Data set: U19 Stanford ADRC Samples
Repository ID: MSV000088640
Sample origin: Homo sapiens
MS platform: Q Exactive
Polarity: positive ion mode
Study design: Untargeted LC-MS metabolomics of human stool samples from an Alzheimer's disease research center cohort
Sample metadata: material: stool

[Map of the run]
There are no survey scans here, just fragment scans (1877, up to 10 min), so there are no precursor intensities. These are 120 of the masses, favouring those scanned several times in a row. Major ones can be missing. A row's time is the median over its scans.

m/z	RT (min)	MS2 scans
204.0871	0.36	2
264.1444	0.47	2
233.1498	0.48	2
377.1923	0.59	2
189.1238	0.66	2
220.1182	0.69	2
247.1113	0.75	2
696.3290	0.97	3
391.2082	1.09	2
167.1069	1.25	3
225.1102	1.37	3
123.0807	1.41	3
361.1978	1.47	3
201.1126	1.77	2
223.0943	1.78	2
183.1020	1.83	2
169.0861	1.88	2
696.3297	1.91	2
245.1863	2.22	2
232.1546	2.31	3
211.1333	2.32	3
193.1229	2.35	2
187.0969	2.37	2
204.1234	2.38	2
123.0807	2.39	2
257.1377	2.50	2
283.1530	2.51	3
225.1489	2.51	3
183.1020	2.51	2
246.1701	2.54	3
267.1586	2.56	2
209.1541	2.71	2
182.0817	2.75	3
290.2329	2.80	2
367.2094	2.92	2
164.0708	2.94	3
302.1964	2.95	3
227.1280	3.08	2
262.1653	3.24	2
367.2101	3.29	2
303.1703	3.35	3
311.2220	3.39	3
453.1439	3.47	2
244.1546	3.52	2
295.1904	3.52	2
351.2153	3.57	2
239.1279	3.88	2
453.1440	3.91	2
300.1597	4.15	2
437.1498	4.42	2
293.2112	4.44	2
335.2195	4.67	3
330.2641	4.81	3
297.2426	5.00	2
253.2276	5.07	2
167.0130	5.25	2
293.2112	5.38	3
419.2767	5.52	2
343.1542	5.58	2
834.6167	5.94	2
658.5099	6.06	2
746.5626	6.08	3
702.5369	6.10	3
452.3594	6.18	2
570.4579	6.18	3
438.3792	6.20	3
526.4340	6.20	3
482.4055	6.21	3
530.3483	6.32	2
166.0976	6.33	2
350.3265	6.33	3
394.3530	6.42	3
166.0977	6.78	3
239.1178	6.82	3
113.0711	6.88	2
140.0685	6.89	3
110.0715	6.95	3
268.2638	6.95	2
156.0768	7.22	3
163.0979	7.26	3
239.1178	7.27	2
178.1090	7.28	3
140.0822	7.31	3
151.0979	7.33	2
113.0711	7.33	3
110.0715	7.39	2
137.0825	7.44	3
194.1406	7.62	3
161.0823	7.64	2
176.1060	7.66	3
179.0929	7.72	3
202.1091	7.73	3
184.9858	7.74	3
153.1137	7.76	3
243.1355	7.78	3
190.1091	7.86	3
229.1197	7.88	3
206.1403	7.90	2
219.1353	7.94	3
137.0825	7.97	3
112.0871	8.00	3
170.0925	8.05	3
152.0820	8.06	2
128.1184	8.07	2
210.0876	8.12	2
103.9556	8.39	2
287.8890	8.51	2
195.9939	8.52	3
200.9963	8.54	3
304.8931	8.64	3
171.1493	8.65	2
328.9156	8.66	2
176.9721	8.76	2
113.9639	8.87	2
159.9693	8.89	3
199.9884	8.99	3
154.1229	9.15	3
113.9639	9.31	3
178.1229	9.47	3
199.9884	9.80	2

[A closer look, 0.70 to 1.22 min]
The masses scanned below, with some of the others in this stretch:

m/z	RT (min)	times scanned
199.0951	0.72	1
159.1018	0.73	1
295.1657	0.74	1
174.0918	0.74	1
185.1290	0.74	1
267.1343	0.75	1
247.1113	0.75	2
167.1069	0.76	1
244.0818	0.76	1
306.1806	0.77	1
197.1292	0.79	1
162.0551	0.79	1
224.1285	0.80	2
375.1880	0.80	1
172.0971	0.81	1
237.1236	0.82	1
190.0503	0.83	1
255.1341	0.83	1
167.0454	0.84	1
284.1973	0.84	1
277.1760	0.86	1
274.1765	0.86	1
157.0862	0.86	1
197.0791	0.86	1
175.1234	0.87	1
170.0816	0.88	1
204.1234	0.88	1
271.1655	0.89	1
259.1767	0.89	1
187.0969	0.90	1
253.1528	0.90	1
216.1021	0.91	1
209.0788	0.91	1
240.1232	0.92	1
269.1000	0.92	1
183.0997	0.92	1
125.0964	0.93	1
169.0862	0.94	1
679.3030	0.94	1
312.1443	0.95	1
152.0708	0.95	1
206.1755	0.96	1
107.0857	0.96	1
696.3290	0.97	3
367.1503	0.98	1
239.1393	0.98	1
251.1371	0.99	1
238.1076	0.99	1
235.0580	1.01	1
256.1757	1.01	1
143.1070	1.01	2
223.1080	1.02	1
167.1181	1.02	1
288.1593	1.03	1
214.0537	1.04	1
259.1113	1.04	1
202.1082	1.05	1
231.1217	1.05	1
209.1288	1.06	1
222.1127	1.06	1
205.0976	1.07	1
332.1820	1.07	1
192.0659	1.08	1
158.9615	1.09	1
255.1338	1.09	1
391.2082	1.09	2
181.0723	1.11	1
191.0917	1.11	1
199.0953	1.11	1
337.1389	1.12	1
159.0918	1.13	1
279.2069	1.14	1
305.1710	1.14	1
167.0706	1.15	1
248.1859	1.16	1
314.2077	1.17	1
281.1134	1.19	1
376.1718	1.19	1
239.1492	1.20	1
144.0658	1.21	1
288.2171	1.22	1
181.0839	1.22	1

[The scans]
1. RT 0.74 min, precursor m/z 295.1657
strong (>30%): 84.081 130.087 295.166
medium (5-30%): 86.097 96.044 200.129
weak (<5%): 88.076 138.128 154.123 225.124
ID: The ion is C15H23N2O4+.
Fragment ions: 84.081 = C5H10N+; 86.097 = C5H12N+; 88.076 = C4H10NO+; 96.044 = C5H6NO+ (C10H17NO3 lost); 130.087 = C6H12NO2+ (C9H11NO2 lost); 138.128 = C9H16N+ (C6H7NO4 lost); 154.123 = C9H16NO+ (C6H7NO3 lost); 200.129 = C10H18NO3+ (C5H5NO lost); 225.124 = C11H17N2O3+ (C4H6O lost); 295.166 = C15H23N2O4+ precursor

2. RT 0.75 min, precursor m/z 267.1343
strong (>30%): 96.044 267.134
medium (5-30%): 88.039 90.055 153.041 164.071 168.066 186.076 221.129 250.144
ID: Ion C13H19N2O4+, likely [M+H]+ of C13H18N2O4; structure open.
Fragment ions: 88.039 = C3H6NO2+ (C10H13NO2 lost); 90.055 = C3H8NO2+ (C10H11NO2 lost); 96.044 = C5H6NO+ (C8H13NO3 lost); 164.071 = C9H10NO2+ (C4H9NO2 lost); 168.066 = C8H10NO3+ (C5H9NO lost); 186.076 = C8H12NO4+ (C5H7N lost); 221.129 = C12H17N2O2+ (CH2O2 lost); 267.134 = C13H19N2O4+ precursor

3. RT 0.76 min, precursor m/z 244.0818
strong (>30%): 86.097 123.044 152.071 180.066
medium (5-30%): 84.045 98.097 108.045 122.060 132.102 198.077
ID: Ion C10H14NO6+, likely [M+H]+ of C10H13NO6; structure open.
Fragment ions: 84.045 = C4H6NO+ (C6H8O5 lost); 98.097 = C6H12N+ (C4H2O6 lost); 108.045 = C6H6NO+ (C4H8O5 lost); 122.060 = C7H8NO+ (C3H6O5 lost); 123.044 = C7H7O2+ (C3H7NO4 lost); 152.071 = C8H10NO2+ (C2H4O4 lost); 180.066 = C9H10NO3+ (CH2O2 + H2O lost); 198.077 = C9H12NO4+ (CH2O2 lost)
Chance of each structure for C10H13NO6 [M+H]+: 2-(2,6-dioxopiperidin-1-yl)pentanedioic acid, O=C(O)CCC(C(=O)O)N1C(=O)CCCC1=O, p=0.09; Cc1cc(O)n(C(CCC(=O)O)C(=O)O)c1O (in silico), p=0.04; other, p=0.87

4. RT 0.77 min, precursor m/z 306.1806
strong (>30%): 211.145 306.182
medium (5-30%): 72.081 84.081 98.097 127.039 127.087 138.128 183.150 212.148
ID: Tentative composition C16H24N3O3+.
Fragment ions: 72.081 = C4H10N+; 84.081 = C5H10N+; 98.097 = C6H12N+; 127.039 = C6H7O3+ (C10H17N3 lost); 127.087 = C6H11N2O+ (C10H13NO2 lost); 138.128 = C9H16N+ (C7H8N2O3 lost); 183.150 = C10H19N2O+ (C6H5NO2 lost); 211.145 = C11H19N2O2+ (C5H5NO lost); 306.182 = C16H24N3O3+ precursor

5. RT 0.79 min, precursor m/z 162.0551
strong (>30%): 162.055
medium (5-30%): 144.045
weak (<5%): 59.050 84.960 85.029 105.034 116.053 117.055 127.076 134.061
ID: The ion is C9H8NO2+.
Fragment ions: 85.029 = C4H5O2+ (C5H3N lost); 105.034 = C7H5O+ (C2H3NO lost); 134.061 = C8H8NO+ (CO lost); 144.045 = C9H6NO+ (H2O lost); 162.055 = C9H8NO2+ precursor

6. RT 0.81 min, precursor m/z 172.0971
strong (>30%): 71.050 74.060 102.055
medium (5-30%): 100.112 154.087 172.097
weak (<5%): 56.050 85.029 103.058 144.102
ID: Ion C8H14NO3+, likely [M+H]+ of C8H13NO3; structure open. Class: Carboxylic acids and derivatives.
Fragment ions: 56.050 = C3H6N+ (C5H8O3 lost); 71.050 = C4H7O+ (C4H7NO2 lost); 74.060 = C3H8NO+ (C5H6O2 lost); 85.029 = C4H5O2+ (C4H9NO lost); 100.112 = C6H14N+ (C2O3 lost); 102.055 = C4H8NO2+ (C4H6O lost); 144.102 = C7H14NO2+ (CO lost); 154.087 = C8H12NO2+ (H2O lost); 172.097 = C8H14NO3+ precursor
Chance of each structure for C8H13NO3 [M+H]+: C4-homoserine lactone, CCCC(=O)NC1CCOC1=O, p=0.47; CCCC(=O)N1CCC(O)C1=O (in silico), p=0.06; CCCC(=O)NC1C(=O)OC1C (in silico), p=0.04; N-[(2R)-1,4-dioxobutan-2-yl]butanamide, CCCC(=O)NC(C=O)CC=O, p=0.04; other, p=0.39

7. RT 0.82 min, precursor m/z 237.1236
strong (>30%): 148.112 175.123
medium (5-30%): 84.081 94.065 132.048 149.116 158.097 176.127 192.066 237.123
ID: The ion is C12H17N2O3+.
Fragment ions: 84.081 = C5H10N+ (C7H7NO3 lost); 94.065 = C6H8N+ (C6H9NO3 lost); 148.112 = C10H14N+ (C2H3NO3 lost); 158.097 = C11H12N+ (CH5NO3 lost); 175.123 = C11H15N2+ (CH2O3 lost); 192.066 = C10H10NO3+ (C2H7N lost); 237.123 = C12H17N2O3+ precursor
Chance of each structure for C12H18N2O4 [M+H-H2O]+: pyrraline, NC(CCCCn1c(C=O)ccc1CO)C(=O)O, p=0.25; other, p=0.75

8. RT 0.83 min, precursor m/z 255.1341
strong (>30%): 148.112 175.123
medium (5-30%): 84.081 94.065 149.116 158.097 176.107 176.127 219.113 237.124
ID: Tentatively pyrraline, NC(CCCCn1c(C=O)ccc1CO)C(=O)O (C12H18N2O4, [M+H]+). Class: Carboxylic acids and derivatives.
Fragment ions: 84.081 = C5H10N+ (C7H9NO4 lost); 94.065 = C6H8N+ (C6H11NO4 lost); 148.112 = C10H14N+ (C2H5NO4 lost); 158.097 = C11H12N+; 175.123 = C11H15N2+ (CH4O4 lost); 176.107 = C11H14NO+ (CH5NO3 lost); 219.113 = C12H15N2O2+ (2 H2O lost); 237.124 = C12H17N2O3+ (H2O lost)
Chance of each structure for C12H18N2O4 [M+H]+: pyrraline, NC(CCCCn1c(C=O)ccc1CO)C(=O)O, p=0.70; NC(CCCCc1cc(CO)[nH]c1C=O)C(=O)O, p=0.04; other, p=0.26

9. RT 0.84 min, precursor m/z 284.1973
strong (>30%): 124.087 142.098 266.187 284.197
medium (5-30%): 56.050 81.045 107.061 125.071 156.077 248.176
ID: Ion C14H26N3O3+, likely [M+H]+ of C14H25N3O3; structure open.
Fragment ions: 56.050 = C3H6N+; 81.045 = C4H5N2+; 107.061 = C6H7N2+ (C8H19NO3 lost); 124.087 = C6H10N3+ (C8H16O3 lost); 125.071 = C6H9N2O+ (C8H17NO2 lost); 142.098 = C6H12N3O+ (C8H14O2 lost); 156.077 = C6H10N3O2+ (C8H16O lost); 248.176 = C14H22N3O+ (2 H2O lost); 266.187 = C14H24N3O2+ (H2O lost); 284.197 = C14H26N3O3+ precursor
Chance of each structure for C14H25N3O3 [M+H]+: CCCCCC(O)CC(=O)NC(CO)Cc1cnc[nH]1 (in silico), p=0.06; O=C(CCCCCCCO)NC(CO)Cc1cnc[nH]1 (in silico), p=0.03; CCC(O)CCCCC(=O)NC(CO)Cc1cnc[nH]1 (in silico), p=0.03; other, p=0.88

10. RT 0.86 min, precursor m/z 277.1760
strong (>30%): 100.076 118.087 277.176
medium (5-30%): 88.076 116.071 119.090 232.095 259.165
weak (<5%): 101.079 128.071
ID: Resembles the [M+H]+ spectrum of 2-Amino-4-ethoxy-3-hydroxybutanoic acid (CCOCC(O)C(N)C(=O)O, m/z 164.0917); the precursor differs by +C6H11NO. (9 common, 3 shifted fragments) Ion C12H25N2O5+, neutral C12H24N2O5. The link is tentative.
Fragment ions: 88.076 = C4H10NO+ (C8H15NO4 lost); 100.076 = C5H10NO+ (C7H15NO4 lost); 118.087 = C5H12NO2+ (C7H13NO3 lost); 128.071 = C6H10NO2+ (C6H15NO3 lost); 259.165 = C12H23N2O4+ (H2O lost); 277.176 = C12H25N2O5+ precursor

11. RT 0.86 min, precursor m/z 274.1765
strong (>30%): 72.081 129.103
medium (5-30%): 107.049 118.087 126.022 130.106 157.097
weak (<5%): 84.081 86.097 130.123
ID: Ion C12H24N3O4+, likely [M+H]+ of C12H23N3O4; structure open.
Fragment ions: 72.081 = C4H10N+; 107.049 = C7H7O+; 118.087 = C5H12NO2+ (C7H12N2O2 lost); 129.103 = C6H13N2O+ (C6H11NO3 lost); 130.123 = C7H16NO+ (C5H8N2O3 lost); 157.097 = C7H13N2O2+ (C5H11NO2 lost)
Chance of each structure for C12H23N3O4 [M+H]+: Gly-Val-Val, CC(C)C(NC(=O)C(NC(=O)CN)C(C)C)C(=O)O, p=0.45; Val-Gly-Val, CC(C)C(N)C(=O)NCC(=O)NC(C(=O)O)C(C)C, p=0.05; other, p=0.50

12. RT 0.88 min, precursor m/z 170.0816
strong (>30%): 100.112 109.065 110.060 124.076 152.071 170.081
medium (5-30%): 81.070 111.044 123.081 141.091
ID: The ion is C8H12NO3+.
Fragment ions: 81.070 = C6H9+ (C2H3NO3 lost); 109.065 = C7H9O+ (CH3NO2 lost); 110.060 = C6H8NO+ (C2H4O2 lost); 111.044 = C6H7O2+ (C2H5NO lost); 124.076 = C7H10NO+ (CH2O2 lost); 152.071 = C8H10NO2+ (H2O lost); 170.081 = C8H12NO3+ precursor

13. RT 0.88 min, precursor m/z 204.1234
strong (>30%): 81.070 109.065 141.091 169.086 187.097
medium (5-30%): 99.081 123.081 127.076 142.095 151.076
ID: Ion C9H18NO4+, likely [M+NH4]+ of C9H14O4; structure open.
Fragment ions: 81.070 = C6H9+ (C3H9NO4 lost); 99.081 = C6H11O+ (C3H7NO3 lost); 109.065 = C7H9O+; 123.081 = C8H11O+; 127.076 = C7H11O2+ (C2H7NO2 lost); 141.091 = C8H13O2+ (CH5NO2 lost); 151.076 = C9H11O2+ (2 H2O + NH3 lost); 169.086 = C9H13O3+ (H2O + NH3 lost); 187.097 = C9H15O4+ (NH3 lost)

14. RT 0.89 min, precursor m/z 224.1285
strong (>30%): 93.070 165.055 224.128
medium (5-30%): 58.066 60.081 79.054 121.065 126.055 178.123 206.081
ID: The ion is C12H18NO3+.
Fragment ions: 58.066 = C3H8N+ (C9H10O3 lost); 60.081 = C3H10N+ (C9H8O3 lost); 79.054 = C6H7+ (C6H11NO3 lost); 93.070 = C7H9+ (C5H9NO3 lost); 121.065 = C8H9O+ (C4H9NO2 lost); 126.055 = C6H8NO2+ (C6H10O lost); 165.055 = C9H9O3+ (C3H9N lost); 178.123 = C11H16NO+ (CH2O2 lost); 224.128 = C12H18NO3+ precursor

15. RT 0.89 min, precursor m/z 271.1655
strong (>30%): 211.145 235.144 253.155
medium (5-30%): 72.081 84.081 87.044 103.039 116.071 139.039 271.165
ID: Ion C13H23N2O4+, likely [M+H]+ of C13H22N2O4; structure open.
Fragment ions: 72.081 = C4H10N+ (C9H13NO4 lost); 84.081 = C5H10N+ (C8H13NO4 lost); 87.044 = C4H7O2+ (C9H16N2O2 lost); 103.039 = C4H7O3+ (C9H16N2O lost); 116.071 = C5H10NO2+ (C8H13NO2 lost); 139.039 = C7H7O3+ (C6H16N2O lost); 211.145 = C11H19N2O2+ (C2H4O2 lost); 235.144 = C13H19N2O2+ (2 H2O lost); 253.155 = C13H21N2O3+ (H2O lost); 271.165 = C13H23N2O4+ precursor

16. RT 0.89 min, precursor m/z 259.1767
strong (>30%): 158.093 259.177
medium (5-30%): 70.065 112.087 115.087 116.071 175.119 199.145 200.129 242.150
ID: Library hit: Arg-C5:0; C11H22N4O3; [M+H]+; CCCCC(=O)NC(CCCNC(=N)N)C(=O)O.
Fragment ions: 70.065 = C4H8N+ (C7H15N3O3 lost); 112.087 = C5H10N3+ (C6H13NO3 lost); 115.087 = C5H11N2O+ (C6H12N2O2 lost); 116.071 = C5H10NO2+ (C6H13N3O lost); 158.093 = C6H12N3O2+ from *C(CCCNC(=N)N)C(=O)O; 175.119 = C6H15N4O2+ from *NC(CCCNC(=N)N)C(=O)O; 199.145 = C10H19N2O2+ (CH4N2O lost); 200.129 = C10H18NO3+ from *CCCC(NC(=O)CCCC)C(=O)O; 242.150 = C11H20N3O3+ (NH3 lost); 259.177 = C11H23N4O3+ precursor

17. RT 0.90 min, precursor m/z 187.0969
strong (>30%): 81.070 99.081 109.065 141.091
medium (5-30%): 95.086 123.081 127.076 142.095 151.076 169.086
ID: Comes out with scan 13, and together they fit one molecule, C9H14O4, as [M+NH4]+ there and [M+H]+ here. The ion is then C9H15O4+.
Fragment ions: 81.070 = C6H9+ (C3H6O4 lost); 95.086 = C7H11+ (C2H4O4 lost); 99.081 = C6H11O+ (C3H4O3 lost); 109.065 = C7H9O+ (C2H6O3 lost); 123.081 = C8H11O+ (CH2O2 + H2O lost); 127.076 = C7H11O2+ (C2H4O2 lost); 141.091 = C8H13O2+ (CH2O2 lost); 151.076 = C9H11O2+ (2 H2O lost); 169.086 = C9H13O3+ (H2O lost)

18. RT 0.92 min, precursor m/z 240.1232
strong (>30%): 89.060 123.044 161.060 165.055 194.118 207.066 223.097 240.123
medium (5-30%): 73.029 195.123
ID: The ion is C12H18NO4+.
Fragment ions: 73.029 = C3H5O2+ (C9H13NO2 lost); 89.060 = C4H9O2+ (C8H9NO2 lost); 123.044 = C7H7O2+ (C5H11NO2 lost); 161.060 = C10H9O2+; 165.055 = C9H9O3+ (C3H9NO lost); 194.118 = C11H16NO2+ (CH2O2 lost); 223.097 = C12H15O4+ (NH3 lost); 240.123 = C12H18NO4+ precursor

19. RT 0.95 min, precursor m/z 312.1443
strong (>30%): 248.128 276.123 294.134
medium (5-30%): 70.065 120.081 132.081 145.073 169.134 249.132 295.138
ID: Ion C15H22NO6+, likely [M+H]+ of C15H21NO6; structure open.
Fragment ions: 70.065 = C4H8N+; 120.081 = C8H10N+ (C7H12O6 lost); 132.081 = C9H10N+ (C6H12O6 lost); 248.128 = C14H18NO3+ (CH2O2 + H2O lost); 276.123 = C15H18NO4+ (2 H2O lost); 294.134 = C15H20NO5+ (H2O lost)
Chance of each structure for C15H21NO6 [M+H]+: CC1OC(O)(CNC(Cc2ccccc2)C(=O)O)C(O)C1O (in silico), p=0.13; other, p=0.87

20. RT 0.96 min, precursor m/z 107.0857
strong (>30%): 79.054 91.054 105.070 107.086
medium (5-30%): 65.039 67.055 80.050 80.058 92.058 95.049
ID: The ion is C8H11+.
Fragment ions: 65.039 = C5H5+ (C3H6 lost); 67.055 = C5H7+ (C3H4 lost); 79.054 = C6H7+ (C2H4 lost); 91.054 = C7H7+ (CH4 lost); 107.086 = C8H11+ precursor
Chance of each structure for C8H12O [M+H-H2O]+: 2,5-dimethylcyclohexa-2,4-dien-1-ol, CC1=CC=C(C)C(O)C1, p=0.07; 1,5-dimethylcyclohexa-2,4-dien-1-ol, CC1=CC=CC(C)(O)C1, p=0.06; 1,4-dimethylcyclohexa-2,4-dien-1-ol, CC1=CCC(C)(O)C=C1, p=0.05; other, p=0.82

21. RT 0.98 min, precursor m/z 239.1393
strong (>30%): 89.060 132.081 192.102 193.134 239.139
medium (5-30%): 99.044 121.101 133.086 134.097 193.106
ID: The ion is C12H19N2O3+.
Fragment ions: 99.044 = C5H7O2+ (C7H12N2O lost); 121.101 = C9H13+ (C3H6N2O3 lost); 132.081 = C9H10N+ (C3H9NO3 lost); 134.097 = C9H12N+ (C3H7NO3 lost); 192.102 = C11H14NO2+ (CH5NO lost); 193.134 = C11H17N2O+ (CH2O2 lost); 239.139 = C12H19N2O3+ precursor

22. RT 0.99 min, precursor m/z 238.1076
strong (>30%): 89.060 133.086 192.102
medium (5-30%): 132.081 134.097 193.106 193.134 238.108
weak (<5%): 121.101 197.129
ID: Ion C12H16NO4+, likely [M+H]+ of C12H15NO4; structure open. Class: Carboxylic acids and derivatives.
Fragment ions: 89.060 = C4H9O2+ (C8H7NO2 lost); 132.081 = C9H10N+ (C3H6O4 lost); 133.086 = C6H13O3+ (C6H3NO lost); 134.097 = C9H12N+ (C3H4O4 lost); 192.102 = C11H14NO2+ (CH2O2 lost); 238.108 = C12H16NO4+ precursor

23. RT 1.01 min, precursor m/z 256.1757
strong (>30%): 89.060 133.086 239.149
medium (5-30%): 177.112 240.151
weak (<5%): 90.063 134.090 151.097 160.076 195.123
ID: C10H22O6, seen as [M+NH4]+; assigned to pentaethylene glycol, OCCOCCOCCOCCOCCO.
Fragment ions: 89.060 = C4H9O2+ from *CCOCCO; 133.086 = C6H13O3+ from *CCOCCOCCO; 151.097 = C6H15O4+ from *OCCOCCOCCO; 177.112 = C8H17O4+ from *CCOCCOCCOCCO; 239.149 = C10H23O6+ (NH3 lost)
Chance of each structure for C10H22O6 [M+NH4]+: pentaethylene glycol, OCCOCCOCCOCCOCCO, p=0.91; other, p=0.09

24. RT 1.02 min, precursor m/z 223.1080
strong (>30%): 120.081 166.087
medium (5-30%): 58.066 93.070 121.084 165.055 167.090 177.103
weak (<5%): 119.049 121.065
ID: Glycyl-L-phenylalanine, C11H14N2O3, [M+H]+, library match (level 2). SMILES NCC(=O)NC(Cc1ccccc1)C(=O)O.
Fragment ions: 58.066 = C3H8N+ (C8H7NO3 lost); 93.070 = C7H9+ from *Cc1ccccc1; 119.049 = C8H7O+ (C3H8N2O2 lost); 120.081 = C8H10N+ phenylalanine immonium; 121.065 = C8H9O+ (C3H6N2O2 lost); 165.055 = C9H9O3+ (C2H6N2 lost); 166.087 = C9H12NO2+ from *NC(Cc1ccccc1)C(=O)O; 177.103 = C10H13N2O+ (CH2O2 lost)

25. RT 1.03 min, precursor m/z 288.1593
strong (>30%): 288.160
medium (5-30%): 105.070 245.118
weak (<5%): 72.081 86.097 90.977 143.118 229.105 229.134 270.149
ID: Tentative composition C17H22NO3+.
Fragment ions: 72.081 = C4H10N+; 86.097 = C5H12N+; 105.070 = C8H9+ (C9H13NO3 lost); 245.118 = C15H17O3+ (C2H5N lost); 270.149 = C17H20NO2+ (H2O lost); 288.160 = C17H22NO3+ precursor

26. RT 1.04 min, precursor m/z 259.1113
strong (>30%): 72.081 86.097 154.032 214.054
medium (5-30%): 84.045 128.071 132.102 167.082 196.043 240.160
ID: The ion is C11H19N2O3S+.
Fragment ions: 72.081 = C4H10N+ (C7H9NO3S lost); 84.045 = C4H6NO+ (C7H13NO2S lost); 86.097 = C5H12N+ (C6H7NO3S lost); 128.071 = C6H10NO2+ (C5H9NOS lost); 132.102 = C6H14NO2+ (C5H5NOS lost); 154.032 = C7H8NOS+ (C4H11NO2 lost); 167.082 = C8H11N2O2+ (C3H8OS lost); 196.043 = C9H10NO2S+; 214.054 = C9H12NO3S+ (C2H7N lost)

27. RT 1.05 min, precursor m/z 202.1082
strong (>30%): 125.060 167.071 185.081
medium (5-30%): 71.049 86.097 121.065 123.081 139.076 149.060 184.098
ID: Ion C9H16NO4+, likely [M+NH4]+ of C9H12O4; structure open.
Fragment ions: 71.049 = C4H7O+ (C5H9NO3 lost); 121.065 = C8H9O+; 123.081 = C8H11O+ (CH5NO3 lost); 125.060 = C7H9O2+ (C2H7NO2 lost); 139.076 = C8H11O2+ (CH5NO2 lost); 149.060 = C9H9O2+ (2 H2O + NH3 lost); 167.071 = C9H11O3+ (H2O + NH3 lost); 184.098 = C9H14NO3+ (H2O lost); 185.081 = C9H13O4+ (NH3 lost)

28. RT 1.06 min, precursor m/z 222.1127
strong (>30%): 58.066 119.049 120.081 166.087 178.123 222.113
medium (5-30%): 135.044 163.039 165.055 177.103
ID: The ion is C12H16NO3+.
Fragment ions: 58.066 = C3H8N+ (C9H8O3 lost); 119.049 = C8H7O+ (C4H9NO2 lost); 120.081 = C8H10N+ (C4H6O3 lost); 135.044 = C8H7O2+ (C4H9NO lost); 163.039 = C9H7O3+ (C3H9N lost); 165.055 = C9H9O3+ (C3H7N lost); 166.087 = C9H12NO2+ (C3H4O lost); 178.123 = C11H16NO+ (CO2 lost); 222.113 = C12H16NO3+ precursor

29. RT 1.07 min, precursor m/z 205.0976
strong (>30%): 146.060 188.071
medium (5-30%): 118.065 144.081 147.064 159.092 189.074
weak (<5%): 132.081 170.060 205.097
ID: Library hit: Tryptophan; C11H12N2O2; [M+H]+; c1ccc2c(CC(N)C(=O)O)c[nH]c2c1. Alternative with the same formula: O=C(O)CNCc1c[nH]c2ccccc12.
Fragment ions: 118.065 = C8H8N+ (C3H5NO2 lost); 132.081 = C9H10N+ (C2H3NO2 lost); 144.081 = C10H10N+ (CH3NO2 lost); 146.060 = C9H8NO+ (C2H5NO lost); 159.092 = C10H11N2+ (CH2O2 lost); 170.060 = C11H8NO+ (H2O + NH3 lost); 188.071 = C11H10NO2+ (NH3 lost); 205.097 = C11H13N2O2+ precursor

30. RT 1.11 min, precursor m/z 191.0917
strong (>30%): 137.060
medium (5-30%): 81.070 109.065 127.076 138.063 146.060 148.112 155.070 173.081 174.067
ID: Ion C8H15O5+, likely [M+H]+ of C8H14O5; structure open.
Fragment ions: 81.070 = C6H9+ (C2H6O5 lost); 109.065 = C7H9O+; 127.076 = C7H11O2+ (CH2O2 + H2O lost); 137.060 = C8H9O2+ (3 H2O lost); 155.070 = C8H11O3+ (2 H2O lost); 173.081 = C8H13O4+ (H2O lost)

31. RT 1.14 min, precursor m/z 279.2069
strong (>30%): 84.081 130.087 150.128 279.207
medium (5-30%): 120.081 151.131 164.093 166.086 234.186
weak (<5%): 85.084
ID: The ion is C16H27N2O2+.
Fragment ions: 84.081 = C5H10N+ (C11H17NO2 lost); 120.081 = C8H10N+ (C8H17NO2 lost); 130.087 = C6H12NO2+ (C10H15N lost); 150.128 = C10H16N+ (C6H11NO2 lost); 166.086 = C9H12NO2+ (C7H15N lost); 234.186 = C15H24NO+ (CH3NO lost); 279.207 = C16H27N2O2+ precursor

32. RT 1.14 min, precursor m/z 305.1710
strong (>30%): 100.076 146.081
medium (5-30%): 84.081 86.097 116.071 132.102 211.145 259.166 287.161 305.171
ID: Ion C13H25N2O6+, likely [M+H]+ of C13H24N2O6; structure open.
Fragment ions: 84.081 = C5H10N+; 86.097 = C5H12N+; 100.076 = C5H10NO+; 116.071 = C5H10NO2+ (C8H15NO4 lost); 132.102 = C6H14NO2+ (C7H11NO4 lost); 146.081 = C6H12NO3+ (C7H13NO3 lost); 211.145 = C11H19N2O2+ (C2H6O4 lost); 259.166 = C12H23N2O4+ (CH2O2 lost); 287.161 = C13H23N2O5+ (H2O lost); 305.171 = C13H25N2O6+ precursor
Chance of each structure for C13H24N2O6 [M+H]+: CCC(C)C(NC(=O)C(NC(C)C(=O)O)C(C)O)C(=O)O (in silico), p=0.05; CCC(C)C(NC(=O)C(C)NC(C(=O)O)C(C)O)C(=O)O (in silico), p=0.05; other, p=0.90

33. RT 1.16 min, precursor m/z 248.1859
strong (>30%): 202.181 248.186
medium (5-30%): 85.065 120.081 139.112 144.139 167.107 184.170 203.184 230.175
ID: Ion C12H26NO4+, likely [M+H]+ of C12H25NO4; structure open.
Fragment ions: 85.065 = C5H9O+ (C7H17NO3 lost); 120.081 = C8H10N+; 139.112 = C9H15O+; 144.139 = C8H18NO+ (C4H8O3 lost); 167.107 = C10H15O2+; 184.170 = C11H22NO+ (CH2O2 + H2O lost); 202.181 = C11H24NO2+ (CH2O2 lost); 230.175 = C12H24NO3+ (H2O lost); 248.186 = C12H26NO4+ precursor
Chance of each structure for C12H25NO4 [M+H]+: 2-[bis(2-hydroxypropyl)amino]-4-methylpentanoic acid, CC(C)CC(C(=O)O)N(CC(C)O)CC(C)O, p=0.44; CCC(C)C(C(=O)O)N(CC(C)O)CC(C)O (in silico), p=0.05; 2-[bis(2-hydroxypropyl)amino]hexanoic acid, CCCCC(C(=O)O)N(CC(C)O)CC(C)O, p=0.04; other, p=0.47

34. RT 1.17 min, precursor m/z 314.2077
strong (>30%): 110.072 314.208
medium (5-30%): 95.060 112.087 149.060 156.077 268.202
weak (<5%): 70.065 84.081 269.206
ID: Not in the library, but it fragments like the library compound (CCCCCCCCC(=O)NC(Cc1c[nH]cn1)C(=O)O) offset by +18.0106 = +H2O. 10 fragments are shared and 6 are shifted. Ion formula C15H28N3O4+. Treat the relationship as a lead only.
Fragment ions: 70.065 = C4H8N+; 84.081 = C5H10N+; 95.060 = C5H7N2+; 110.072 = C5H8N3+; 112.087 = C5H10N3+; 156.077 = C6H10N3O2+ (C9H18O2 lost); 268.202 = C14H26N3O2+ (CH2O2 lost); 314.208 = C15H28N3O4+ precursor

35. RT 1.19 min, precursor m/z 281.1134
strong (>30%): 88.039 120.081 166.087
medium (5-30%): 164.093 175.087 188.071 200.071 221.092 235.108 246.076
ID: [M+H]+ of Asp-Phe (C13H16N2O5); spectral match. OC(=NC(Cc1ccccc1)C(=O)O)C(N)CC(=O)O.
Fragment ions: 88.039 = C3H6NO2+ (C10H11NO3 lost); 120.081 = C8H10N+ phenylalanine immonium; 166.087 = C9H12NO2+ (C4H5NO3 lost); 175.087 = C10H11N2O+ (C3H6O4 lost); 200.071 = C12H10NO2+; 221.092 = C11H13N2O3+ from *C(N)C(O)=NC(Cc1ccccc1)C(=O)O; 235.108 = C12H15N2O3+ (CH2O2 lost); 246.076 = C13H12NO4+ (H2O + NH3 lost)

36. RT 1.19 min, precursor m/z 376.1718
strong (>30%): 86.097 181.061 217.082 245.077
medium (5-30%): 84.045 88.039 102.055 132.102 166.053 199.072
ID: Ion C15H26N3O8+, likely [M+H]+ of C15H25N3O8; structure open. Class: Polypeptides.
Fragment ions: 84.045 = C4H6NO+; 86.097 = C5H12N+; 88.039 = C3H6NO2+; 102.055 = C4H8NO2+; 132.102 = C6H14NO2+; 166.053 = C11H6N2+•; 181.061 = C8H9N2O3+ (C7H17NO5 lost); 199.072 = C8H11N2O4+ (C7H15NO4 lost); 217.082 = C8H13N2O5+ (C7H13NO3 lost); 245.077 = C9H13N2O6+ (C6H13NO2 lost)
Chance of each structure for C15H25N3O8 [M+H]+: Asp-Glu-Leu, CC(C)CC(NC(=O)C(CCC(=O)O)NC(=O)C(N)CC(=O)O)C(=O)O, p=0.10; Asp-Glu-Ile, CCC(C)C(NC(=O)C(CCC(=O)O)NC(=O)C(N)CC(=O)O)C(=O)O, p=0.07; Glu-Asp-Ile, CCC(C)C(NC(=O)C(CC(=O)O)NC(=O)C(N)CCC(=O)O)C(=O)O, p=0.04; other, p=0.79

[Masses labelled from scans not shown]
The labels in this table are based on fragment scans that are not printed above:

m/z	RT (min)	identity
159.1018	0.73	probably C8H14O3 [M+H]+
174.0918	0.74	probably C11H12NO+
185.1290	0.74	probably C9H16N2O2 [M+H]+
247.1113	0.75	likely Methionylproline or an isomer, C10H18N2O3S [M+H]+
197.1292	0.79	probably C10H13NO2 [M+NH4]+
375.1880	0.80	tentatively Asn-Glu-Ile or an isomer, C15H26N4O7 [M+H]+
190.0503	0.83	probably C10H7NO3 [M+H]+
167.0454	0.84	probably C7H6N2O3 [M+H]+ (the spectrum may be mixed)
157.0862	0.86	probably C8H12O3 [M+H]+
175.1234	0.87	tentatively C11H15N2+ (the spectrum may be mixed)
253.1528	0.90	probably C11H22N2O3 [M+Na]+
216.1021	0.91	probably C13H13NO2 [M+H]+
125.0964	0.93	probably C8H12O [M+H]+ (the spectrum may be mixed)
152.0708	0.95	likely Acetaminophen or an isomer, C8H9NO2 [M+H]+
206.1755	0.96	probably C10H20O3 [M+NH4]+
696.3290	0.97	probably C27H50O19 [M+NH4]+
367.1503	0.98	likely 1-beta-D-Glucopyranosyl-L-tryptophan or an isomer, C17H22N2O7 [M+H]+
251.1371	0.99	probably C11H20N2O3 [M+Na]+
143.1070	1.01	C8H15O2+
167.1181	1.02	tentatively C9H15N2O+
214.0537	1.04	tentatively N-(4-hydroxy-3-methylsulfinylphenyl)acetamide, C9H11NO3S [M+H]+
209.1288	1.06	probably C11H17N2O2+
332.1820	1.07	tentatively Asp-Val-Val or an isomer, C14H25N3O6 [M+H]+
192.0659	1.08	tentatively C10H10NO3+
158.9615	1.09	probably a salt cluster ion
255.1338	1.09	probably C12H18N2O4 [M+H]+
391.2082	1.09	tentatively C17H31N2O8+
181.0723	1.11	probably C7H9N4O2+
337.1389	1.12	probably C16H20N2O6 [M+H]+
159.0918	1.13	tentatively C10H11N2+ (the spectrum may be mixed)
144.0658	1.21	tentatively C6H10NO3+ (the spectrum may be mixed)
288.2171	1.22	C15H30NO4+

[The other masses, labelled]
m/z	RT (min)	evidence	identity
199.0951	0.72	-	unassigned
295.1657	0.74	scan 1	C15H23N2O4+
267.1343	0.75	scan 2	probably C13H18N2O4 [M+H]+
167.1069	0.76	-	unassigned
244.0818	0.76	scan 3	probably C10H13NO6 [M+H]+
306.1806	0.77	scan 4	tentatively C16H24N3O3+
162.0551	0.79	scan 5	C9H8NO2+
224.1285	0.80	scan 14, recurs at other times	C12H18NO3+ (perhaps background, or a peak's tail)
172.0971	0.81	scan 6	probably C8H13NO3 [M+H]+
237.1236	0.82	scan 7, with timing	probably [M+H-H2O]+ of the molecule that gives 255.1341 (tentatively pyrraline)
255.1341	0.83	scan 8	tentatively pyrraline, C12H18N2O4 [M+H]+
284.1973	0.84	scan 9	probably C14H25N3O3 [M+H]+
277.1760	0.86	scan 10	probably C12H24N2O5 [M+H]+
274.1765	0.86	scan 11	probably C12H23N3O4 [M+H]+
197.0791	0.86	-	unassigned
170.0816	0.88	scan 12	C8H12NO3+
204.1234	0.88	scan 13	probably C9H14O4 [M+NH4]+
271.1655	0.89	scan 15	probably C13H22N2O4 [M+H]+
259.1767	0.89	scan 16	putatively Arg-C5:0, C11H22N4O3 [M+H]+
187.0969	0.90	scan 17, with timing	probably [M+H]+ of the molecule that gives 204.1234 (C9H14O4)
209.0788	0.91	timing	probably [M+Na]+ of the molecule that gives 204.1234 (C9H14O4)
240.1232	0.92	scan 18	C12H18NO4+
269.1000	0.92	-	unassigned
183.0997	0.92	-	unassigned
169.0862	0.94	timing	probably [M+H-H2O]+ of the molecule that gives 204.1234 (C9H14O4)
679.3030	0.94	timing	probably [M+H]+ of the molecule that gives 696.3290 (C27H50O19)
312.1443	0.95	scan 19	probably C15H21NO6 [M+H]+
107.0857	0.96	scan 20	C8H11+
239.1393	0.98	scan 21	C12H19N2O3+
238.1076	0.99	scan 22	probably C12H15NO4 [M+H]+
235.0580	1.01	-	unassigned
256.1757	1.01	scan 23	pentaethylene glycol, C10H22O6 [M+NH4]+, usually a lab contaminant
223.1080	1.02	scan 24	putatively Glycyl-L-phenylalanine, C11H14N2O3 [M+H]+
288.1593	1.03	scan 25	tentatively C17H22NO3+
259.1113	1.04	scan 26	C11H19N2O3S+
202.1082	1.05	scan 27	probably C9H12O4 [M+NH4]+
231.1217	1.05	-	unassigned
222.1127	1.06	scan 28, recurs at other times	C12H16NO3+ (perhaps background, or a peak's tail)
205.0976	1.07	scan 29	putatively Tryptophan or an isomer, C11H12N2O2 [M+H]+
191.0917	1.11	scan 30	probably C8H14O5 [M+H]+
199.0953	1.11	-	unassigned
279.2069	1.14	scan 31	C16H27N2O2+
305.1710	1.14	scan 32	probably C13H24N2O6 [M+H]+
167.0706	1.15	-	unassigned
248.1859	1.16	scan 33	probably C12H25NO4 [M+H]+
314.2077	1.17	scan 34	C15H28N3O4+
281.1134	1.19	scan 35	putatively Asp-Phe, C13H16N2O5 [M+H]+
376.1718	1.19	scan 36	probably C15H25N3O8 [M+H]+
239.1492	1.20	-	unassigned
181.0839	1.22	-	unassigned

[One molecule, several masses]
- At 0.83 min, 2 masses probably come from one molecule, tentatively pyrraline (C12H18N2O4): 255.1341 [M+H]+ and 237.1236 [M+H-H2O]+.
- At 0.88 min, 4 masses probably come from one molecule, C9H14O4: 204.1234 [M+NH4]+, 187.0969 [M+H]+, 209.0788 [M+Na]+ and 169.0862 [M+H-H2O]+.
- At 0.97 min, 2 masses probably come from one molecule, C27H50O19: 696.3290 [M+NH4]+ and 679.3030 [M+H]+.